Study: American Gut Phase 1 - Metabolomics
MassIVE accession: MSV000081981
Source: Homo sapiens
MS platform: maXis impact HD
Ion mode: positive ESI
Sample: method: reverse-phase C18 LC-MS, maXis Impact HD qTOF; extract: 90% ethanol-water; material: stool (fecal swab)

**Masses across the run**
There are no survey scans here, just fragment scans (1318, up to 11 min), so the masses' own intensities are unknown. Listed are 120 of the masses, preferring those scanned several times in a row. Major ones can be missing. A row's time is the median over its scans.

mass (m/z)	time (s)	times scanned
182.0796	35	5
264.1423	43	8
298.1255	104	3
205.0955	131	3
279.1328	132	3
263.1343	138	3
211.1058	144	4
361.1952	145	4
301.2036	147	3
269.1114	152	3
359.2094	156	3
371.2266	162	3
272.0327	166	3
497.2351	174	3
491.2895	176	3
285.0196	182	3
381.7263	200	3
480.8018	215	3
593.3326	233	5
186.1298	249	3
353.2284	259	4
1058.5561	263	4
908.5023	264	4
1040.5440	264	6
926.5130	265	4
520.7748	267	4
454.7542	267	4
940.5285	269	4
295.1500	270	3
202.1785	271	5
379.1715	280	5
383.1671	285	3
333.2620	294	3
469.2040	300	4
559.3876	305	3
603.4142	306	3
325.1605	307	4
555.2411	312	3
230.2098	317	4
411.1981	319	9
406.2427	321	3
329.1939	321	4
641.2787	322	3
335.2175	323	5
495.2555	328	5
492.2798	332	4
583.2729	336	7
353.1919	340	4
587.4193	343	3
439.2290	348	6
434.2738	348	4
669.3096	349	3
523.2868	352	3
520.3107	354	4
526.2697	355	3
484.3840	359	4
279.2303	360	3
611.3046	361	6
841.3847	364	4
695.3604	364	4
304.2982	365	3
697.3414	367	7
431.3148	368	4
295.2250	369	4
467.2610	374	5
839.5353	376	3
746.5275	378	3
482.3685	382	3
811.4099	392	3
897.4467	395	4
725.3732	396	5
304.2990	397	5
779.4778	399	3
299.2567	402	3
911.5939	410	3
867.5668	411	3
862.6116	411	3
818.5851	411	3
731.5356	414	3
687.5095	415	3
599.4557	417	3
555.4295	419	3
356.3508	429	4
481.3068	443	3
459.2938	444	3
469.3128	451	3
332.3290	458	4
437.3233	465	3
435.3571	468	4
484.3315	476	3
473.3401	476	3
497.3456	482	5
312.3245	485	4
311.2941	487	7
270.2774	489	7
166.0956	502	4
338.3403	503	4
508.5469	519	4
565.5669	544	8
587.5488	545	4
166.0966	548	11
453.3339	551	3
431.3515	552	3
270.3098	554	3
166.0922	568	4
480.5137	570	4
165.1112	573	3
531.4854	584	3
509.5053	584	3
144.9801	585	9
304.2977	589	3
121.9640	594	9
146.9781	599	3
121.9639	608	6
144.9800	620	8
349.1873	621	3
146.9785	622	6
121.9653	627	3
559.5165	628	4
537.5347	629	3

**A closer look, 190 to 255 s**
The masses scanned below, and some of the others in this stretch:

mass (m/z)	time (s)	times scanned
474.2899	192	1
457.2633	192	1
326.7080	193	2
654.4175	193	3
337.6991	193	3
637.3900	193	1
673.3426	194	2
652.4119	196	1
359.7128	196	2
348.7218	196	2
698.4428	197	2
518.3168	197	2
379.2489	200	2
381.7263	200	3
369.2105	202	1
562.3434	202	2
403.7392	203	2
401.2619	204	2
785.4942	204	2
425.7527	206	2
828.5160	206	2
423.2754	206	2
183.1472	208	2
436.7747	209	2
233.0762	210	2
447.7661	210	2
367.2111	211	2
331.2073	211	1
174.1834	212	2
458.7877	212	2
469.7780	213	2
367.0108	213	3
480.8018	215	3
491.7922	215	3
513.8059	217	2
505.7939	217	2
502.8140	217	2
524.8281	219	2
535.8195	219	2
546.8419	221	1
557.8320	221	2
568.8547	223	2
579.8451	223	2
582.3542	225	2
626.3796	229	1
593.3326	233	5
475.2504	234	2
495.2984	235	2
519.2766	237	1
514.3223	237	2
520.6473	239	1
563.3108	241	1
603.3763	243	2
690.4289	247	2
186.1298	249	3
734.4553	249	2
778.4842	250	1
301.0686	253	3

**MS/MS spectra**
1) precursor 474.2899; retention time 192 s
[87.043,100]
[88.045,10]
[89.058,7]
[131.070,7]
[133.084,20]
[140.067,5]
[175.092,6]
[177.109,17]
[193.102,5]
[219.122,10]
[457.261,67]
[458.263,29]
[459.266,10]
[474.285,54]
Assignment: Precursor loses NH3 to 457.261. By mass alone: 131.070 C6H11O3+. No confident formula. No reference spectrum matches.

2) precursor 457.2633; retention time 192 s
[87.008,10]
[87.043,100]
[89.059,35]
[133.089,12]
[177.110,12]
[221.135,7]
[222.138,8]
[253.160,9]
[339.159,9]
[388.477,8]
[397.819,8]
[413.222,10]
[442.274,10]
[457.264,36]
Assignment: Best ion formula, uncertain: C20H41O11+. A better scan would help confirm this. Some main peaks are unassigned, so the spectrum may be mixed.

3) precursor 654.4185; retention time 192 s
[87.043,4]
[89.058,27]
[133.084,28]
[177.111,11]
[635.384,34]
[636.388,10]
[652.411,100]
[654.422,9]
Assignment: [M+NH4]+ of C28H58O15, probably HO-PEG14-OH, OCCOCCOCCOCCOCCOCCOCCOCCOCCOCCOCCOCCOCCOCCO. The selected precursor is its M+2 isotope peak. (p = 0.74)

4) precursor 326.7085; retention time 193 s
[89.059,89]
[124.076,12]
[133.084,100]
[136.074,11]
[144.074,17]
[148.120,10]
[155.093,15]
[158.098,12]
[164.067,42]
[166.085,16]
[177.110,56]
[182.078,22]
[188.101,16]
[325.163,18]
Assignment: By mass alone: 124.076 C7H10NO+, 89.059 C4H9O2+. No confident formula. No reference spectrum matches.

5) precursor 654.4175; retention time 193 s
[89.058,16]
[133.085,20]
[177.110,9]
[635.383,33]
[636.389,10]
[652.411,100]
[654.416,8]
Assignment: [M+NH4]+ of C28H58O15, probably HO-PEG14-OH, OCCOCCOCCOCCOCCOCCOCCOCCOCCOCCOCCOCCOCCOCCO. The selected precursor is its M+2 isotope peak. (p = 0.73)

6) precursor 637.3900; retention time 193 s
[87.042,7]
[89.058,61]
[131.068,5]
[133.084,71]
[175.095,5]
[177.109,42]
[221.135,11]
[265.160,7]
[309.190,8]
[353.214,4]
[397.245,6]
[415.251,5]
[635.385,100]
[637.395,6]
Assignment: Best ion formula, uncertain: C28H59O15+. The selected precursor is its M+2 isotope peak.

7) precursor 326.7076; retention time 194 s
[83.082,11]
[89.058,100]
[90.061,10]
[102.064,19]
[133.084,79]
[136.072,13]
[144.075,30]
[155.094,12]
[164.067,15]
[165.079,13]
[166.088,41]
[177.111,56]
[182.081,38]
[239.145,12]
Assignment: No confident formula. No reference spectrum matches.

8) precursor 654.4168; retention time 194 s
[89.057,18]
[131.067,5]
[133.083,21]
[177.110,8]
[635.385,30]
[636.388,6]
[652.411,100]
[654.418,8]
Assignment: [M+NH4]+ of C28H58O15, probably HO-PEG14-OH, OCCOCCOCCOCCOCCOCCOCCOCCOCCOCCOCCOCCOCCOCCO. The selected precursor is its M+2 isotope peak. (p = 0.72)

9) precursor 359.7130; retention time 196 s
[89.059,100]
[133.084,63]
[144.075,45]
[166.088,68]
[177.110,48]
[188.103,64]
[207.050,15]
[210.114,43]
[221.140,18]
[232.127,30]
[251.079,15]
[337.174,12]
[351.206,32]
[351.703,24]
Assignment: By mass alone: 89.059 C4H9O2+. No confident formula. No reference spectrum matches.

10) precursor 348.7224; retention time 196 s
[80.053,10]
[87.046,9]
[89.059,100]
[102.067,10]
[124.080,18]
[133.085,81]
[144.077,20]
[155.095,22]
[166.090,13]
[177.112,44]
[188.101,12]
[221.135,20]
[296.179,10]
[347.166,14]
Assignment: By mass alone: 89.059 C4H9O2+. No confident formula. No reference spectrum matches.

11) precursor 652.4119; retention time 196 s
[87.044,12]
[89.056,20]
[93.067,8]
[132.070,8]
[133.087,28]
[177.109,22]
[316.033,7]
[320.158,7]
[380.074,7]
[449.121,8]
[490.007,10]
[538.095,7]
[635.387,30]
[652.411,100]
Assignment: Precursor loses NH3 to 635.387. Composition C28H62NO15+; not identified further. A better scan would help confirm this.

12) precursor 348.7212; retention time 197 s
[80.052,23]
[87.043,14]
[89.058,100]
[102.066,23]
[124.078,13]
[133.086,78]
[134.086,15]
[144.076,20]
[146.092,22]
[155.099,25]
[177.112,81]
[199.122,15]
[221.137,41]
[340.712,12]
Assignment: By mass alone: 144.076 C5H10N3O2+, 87.043 C4H7O2+. No confident formula. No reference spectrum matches.

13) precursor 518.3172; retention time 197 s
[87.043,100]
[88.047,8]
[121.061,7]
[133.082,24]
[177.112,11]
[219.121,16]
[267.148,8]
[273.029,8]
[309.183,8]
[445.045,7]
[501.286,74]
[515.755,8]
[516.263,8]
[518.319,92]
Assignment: Fragment formulas: 219.121 C10H19O5+, 177.112 C8H17O4+. Best ion formula, uncertain: C22H48NO12+.

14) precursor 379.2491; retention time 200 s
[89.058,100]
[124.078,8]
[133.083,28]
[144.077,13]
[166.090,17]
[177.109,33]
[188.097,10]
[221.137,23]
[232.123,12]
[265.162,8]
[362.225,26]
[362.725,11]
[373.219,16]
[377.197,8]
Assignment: Best ion formula, uncertain: C22H35O5+. A better scan would help confirm this.

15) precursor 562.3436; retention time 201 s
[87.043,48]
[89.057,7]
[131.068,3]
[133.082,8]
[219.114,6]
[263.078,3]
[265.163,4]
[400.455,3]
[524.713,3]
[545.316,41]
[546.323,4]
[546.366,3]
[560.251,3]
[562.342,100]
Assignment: Precursor loses NH3 to 545.316. Composition C24H52NO13+; not identified further. A better scan would help confirm this.

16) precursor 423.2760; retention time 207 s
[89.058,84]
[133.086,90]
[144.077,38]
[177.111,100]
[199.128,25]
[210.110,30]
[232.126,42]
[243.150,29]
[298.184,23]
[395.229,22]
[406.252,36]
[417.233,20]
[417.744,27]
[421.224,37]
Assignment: Best ion formula, uncertain: C24H39O6+. A better scan would help confirm this. Some main peaks are unassigned, so the spectrum may be mixed.

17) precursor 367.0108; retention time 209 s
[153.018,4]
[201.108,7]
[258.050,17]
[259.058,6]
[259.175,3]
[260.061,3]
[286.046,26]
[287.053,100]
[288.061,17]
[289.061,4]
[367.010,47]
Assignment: Precursor loses SO3 to 287.053. Best ion formula, uncertain: C15H11O9S+. A better scan would help confirm this. (p = 0.79)

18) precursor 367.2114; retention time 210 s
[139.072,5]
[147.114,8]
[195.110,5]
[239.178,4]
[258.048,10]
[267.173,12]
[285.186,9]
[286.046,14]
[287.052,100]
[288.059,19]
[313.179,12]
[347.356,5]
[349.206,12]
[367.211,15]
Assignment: Precursor loses 3 H2O to 313.179. Best ion formula, uncertain: C20H31O6+. A better scan would help confirm this. Some main peaks are unassigned, so the spectrum may be mixed.

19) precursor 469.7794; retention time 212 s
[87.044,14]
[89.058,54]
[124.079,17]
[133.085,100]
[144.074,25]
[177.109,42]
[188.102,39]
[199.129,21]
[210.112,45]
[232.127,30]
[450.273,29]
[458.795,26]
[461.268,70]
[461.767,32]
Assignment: By mass alone: 87.044 C4H7O2+. No confident formula. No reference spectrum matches.

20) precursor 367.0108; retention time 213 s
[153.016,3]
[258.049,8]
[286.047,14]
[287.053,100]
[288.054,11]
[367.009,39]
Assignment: Precursor loses SO3 to 287.053. Best ion formula, uncertain: C15H11O9S+. A better scan would help confirm this. (p = 0.79)

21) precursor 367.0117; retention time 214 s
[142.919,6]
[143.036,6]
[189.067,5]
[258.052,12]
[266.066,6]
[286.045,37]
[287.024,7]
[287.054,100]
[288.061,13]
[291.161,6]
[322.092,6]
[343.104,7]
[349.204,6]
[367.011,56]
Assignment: Precursor loses SO3 to 287.054. Best ion formula, uncertain: C15H11O9S+. (p = 0.81)

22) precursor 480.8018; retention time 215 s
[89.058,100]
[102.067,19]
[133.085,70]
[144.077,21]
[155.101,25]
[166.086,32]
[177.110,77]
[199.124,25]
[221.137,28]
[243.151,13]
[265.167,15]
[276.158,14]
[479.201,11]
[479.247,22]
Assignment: No confident formula. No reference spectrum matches.

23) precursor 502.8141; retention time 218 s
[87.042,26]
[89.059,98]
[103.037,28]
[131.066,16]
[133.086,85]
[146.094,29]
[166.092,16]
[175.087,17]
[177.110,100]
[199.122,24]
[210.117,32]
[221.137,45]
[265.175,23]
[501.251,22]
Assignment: By mass alone: 133.086 C6H13O3+, 89.059 C4H9O2+. No confident formula. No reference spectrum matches.

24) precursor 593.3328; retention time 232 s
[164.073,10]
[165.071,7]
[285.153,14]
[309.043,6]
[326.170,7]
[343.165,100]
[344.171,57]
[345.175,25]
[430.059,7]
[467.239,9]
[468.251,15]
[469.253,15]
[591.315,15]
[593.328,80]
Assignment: Peaks explained: 467.239 C28H35O6+, 343.165 C19H23N2O4+, 326.170 C15H24N3O5+. Likely formula C33H44N4O6 ([M+H]+, ion C33H45N4O6+). (p = 0.89). Class: Tetrapyrroles and derivatives.
Possible structures for C33H44N4O6 [M+H]+ (probability): Urobilinogen, CCC1=C(C)C(Cc2[nH]c(Cc3[nH]c(CC4NC(=O)C(C)=C4CC)c(C)c3CCC(=O)O)c(CCC(=O)O)c2C)NC1=O, p=0.47; CCC=C(C)C(Cc1[nH]c(C=C2N=C(CC3NC(=O)C(C)=C3CC)C(C)=C2CCC(=O)O)c(CCC(=O)O)c1C)NC=O, p=0.04; CCC=C(C)C(CC1=NC(=Cc2[nH]c(CC3NC(=O)C(C)=C3CC)c(C)c2CCC(=O)O)C(CCC(=O)O)=C1C)NC=O, p=0.03; not listed, p=0.46

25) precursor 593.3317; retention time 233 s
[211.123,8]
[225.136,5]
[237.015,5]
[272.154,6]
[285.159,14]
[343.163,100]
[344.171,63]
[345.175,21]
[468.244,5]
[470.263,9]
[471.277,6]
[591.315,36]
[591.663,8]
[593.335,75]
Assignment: Fragments: 471.277 C29H35N4O2+, 470.263 C26H36N3O5+, 343.163 C19H23N2O4+, 285.159 C17H21N2O2+, 237.015 C9H5N2O6+, 211.123 C14H15N2+. Likely formula C33H44N4O6 ([M+H]+, ion C33H45N4O6+). (p = 0.81). Class: Tetrapyrroles and derivatives.
Possible structures for C33H44N4O6 [M+H]+ (probability): CCC1=C(C)C(=O)NC1CC1=NC(=Cc2[nH]c(CC3NC(=O)C(CC)C3C)c(C)c2CCC(=O)O)C(CCC(=O)O)=C1C (in silico), p=0.12; CCC=C(C)C(Cc1[nH]c(C=C2N=C(CC3NC(=O)C(C)=C3CC)C(C)=C2CCC(=O)O)c(CCC(=O)O)c1C)NC=O, p=0.04; not listed, p=0.84

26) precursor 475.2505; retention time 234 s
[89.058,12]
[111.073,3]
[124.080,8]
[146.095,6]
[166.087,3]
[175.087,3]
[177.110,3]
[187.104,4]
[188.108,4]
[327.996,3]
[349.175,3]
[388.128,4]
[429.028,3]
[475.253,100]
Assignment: Best ion formula, uncertain: C21H40NaO10+. This ion alone may not settle the call.

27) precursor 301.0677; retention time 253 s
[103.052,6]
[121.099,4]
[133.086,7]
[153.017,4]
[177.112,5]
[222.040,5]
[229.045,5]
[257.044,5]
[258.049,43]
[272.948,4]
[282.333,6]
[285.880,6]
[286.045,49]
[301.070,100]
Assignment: Best ion formula, uncertain: C14H14NaO6+. (p = 0.62)

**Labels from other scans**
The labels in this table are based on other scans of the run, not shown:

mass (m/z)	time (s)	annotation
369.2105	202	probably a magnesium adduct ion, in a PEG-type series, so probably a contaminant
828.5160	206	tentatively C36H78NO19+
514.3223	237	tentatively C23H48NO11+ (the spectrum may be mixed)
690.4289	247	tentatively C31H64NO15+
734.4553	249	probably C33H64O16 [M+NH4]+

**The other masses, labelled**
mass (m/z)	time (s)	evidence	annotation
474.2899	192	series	likely a PEG-type polymer or detergent, in a series 44.026 Da apart in neutral mass
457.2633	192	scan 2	tentatively C20H41O11+ (the spectrum may be mixed), in a PEG-type series, so probably a contaminant
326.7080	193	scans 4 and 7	not assigned
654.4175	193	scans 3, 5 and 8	perhaps an isotope peak of C28H62NO15+
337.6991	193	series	likely a PEG-type polymer or detergent, in a series 44.026 Da apart in neutral mass
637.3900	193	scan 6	perhaps an isotope peak of C28H59O15+
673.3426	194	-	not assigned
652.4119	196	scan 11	probably C28H62NO15+
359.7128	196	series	likely a PEG-type polymer or detergent, in a series 44.026 Da apart in neutral mass
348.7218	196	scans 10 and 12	not assigned
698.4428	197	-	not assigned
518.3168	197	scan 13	tentatively C22H48NO12+, in a PEG-type series, so probably a contaminant
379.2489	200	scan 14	tentatively C22H35O5+
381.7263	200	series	likely a PEG-type polymer or detergent, in a series 44.026 Da apart in neutral mass
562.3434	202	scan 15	probably C24H52NO13+, in a PEG-type series, so probably a contaminant
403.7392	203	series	likely a PEG-type polymer or detergent, in a series 44.026 Da apart in neutral mass
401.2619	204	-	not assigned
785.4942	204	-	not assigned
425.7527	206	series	likely a PEG-type polymer or detergent, in a series 44.026 Da apart in neutral mass
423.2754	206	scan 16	tentatively C24H39O6+ (the spectrum may be mixed)
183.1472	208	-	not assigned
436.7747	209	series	likely a PEG-type polymer or detergent, in a series 44.026 Da apart in neutral mass
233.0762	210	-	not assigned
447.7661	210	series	likely a PEG-type polymer or detergent, in a series 44.026 Da apart in neutral mass
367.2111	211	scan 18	tentatively C20H31O6+ (the spectrum may be mixed)
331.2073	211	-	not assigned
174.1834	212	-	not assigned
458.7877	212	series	likely a PEG-type polymer or detergent, in a series 44.026 Da apart in neutral mass
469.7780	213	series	likely a PEG-type polymer or detergent, in a series 44.026 Da apart in neutral mass
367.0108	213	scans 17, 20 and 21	tentatively C15H11O9S+
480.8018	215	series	likely a PEG-type polymer or detergent, in a series 44.026 Da apart in neutral mass
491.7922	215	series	likely a PEG-type polymer or detergent, in a series 44.026 Da apart in neutral mass
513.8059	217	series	likely a PEG-type polymer or detergent, in a series 44.026 Da apart in neutral mass
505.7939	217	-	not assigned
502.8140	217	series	likely a PEG-type polymer or detergent, in a series 44.026 Da apart in neutral mass
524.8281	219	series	likely a PEG-type polymer or detergent, in a series 44.026 Da apart in neutral mass
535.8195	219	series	likely a PEG-type polymer or detergent, in a series 44.026 Da apart in neutral mass
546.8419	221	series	likely a PEG-type polymer or detergent, in a series 44.026 Da apart in neutral mass
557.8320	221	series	likely a PEG-type polymer or detergent, in a series 44.026 Da apart in neutral mass
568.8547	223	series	likely a PEG-type polymer or detergent, in a series 44.026 Da apart in neutral mass
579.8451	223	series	likely a PEG-type polymer or detergent, in a series 44.026 Da apart in neutral mass
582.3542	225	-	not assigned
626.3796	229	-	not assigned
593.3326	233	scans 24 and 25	probably C33H44N4O6 [M+H]+
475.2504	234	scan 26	tentatively C21H40NaO10+
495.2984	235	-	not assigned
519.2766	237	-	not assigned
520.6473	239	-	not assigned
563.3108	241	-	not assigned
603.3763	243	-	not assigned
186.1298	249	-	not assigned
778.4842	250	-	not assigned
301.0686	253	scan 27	tentatively C14H14NaO6+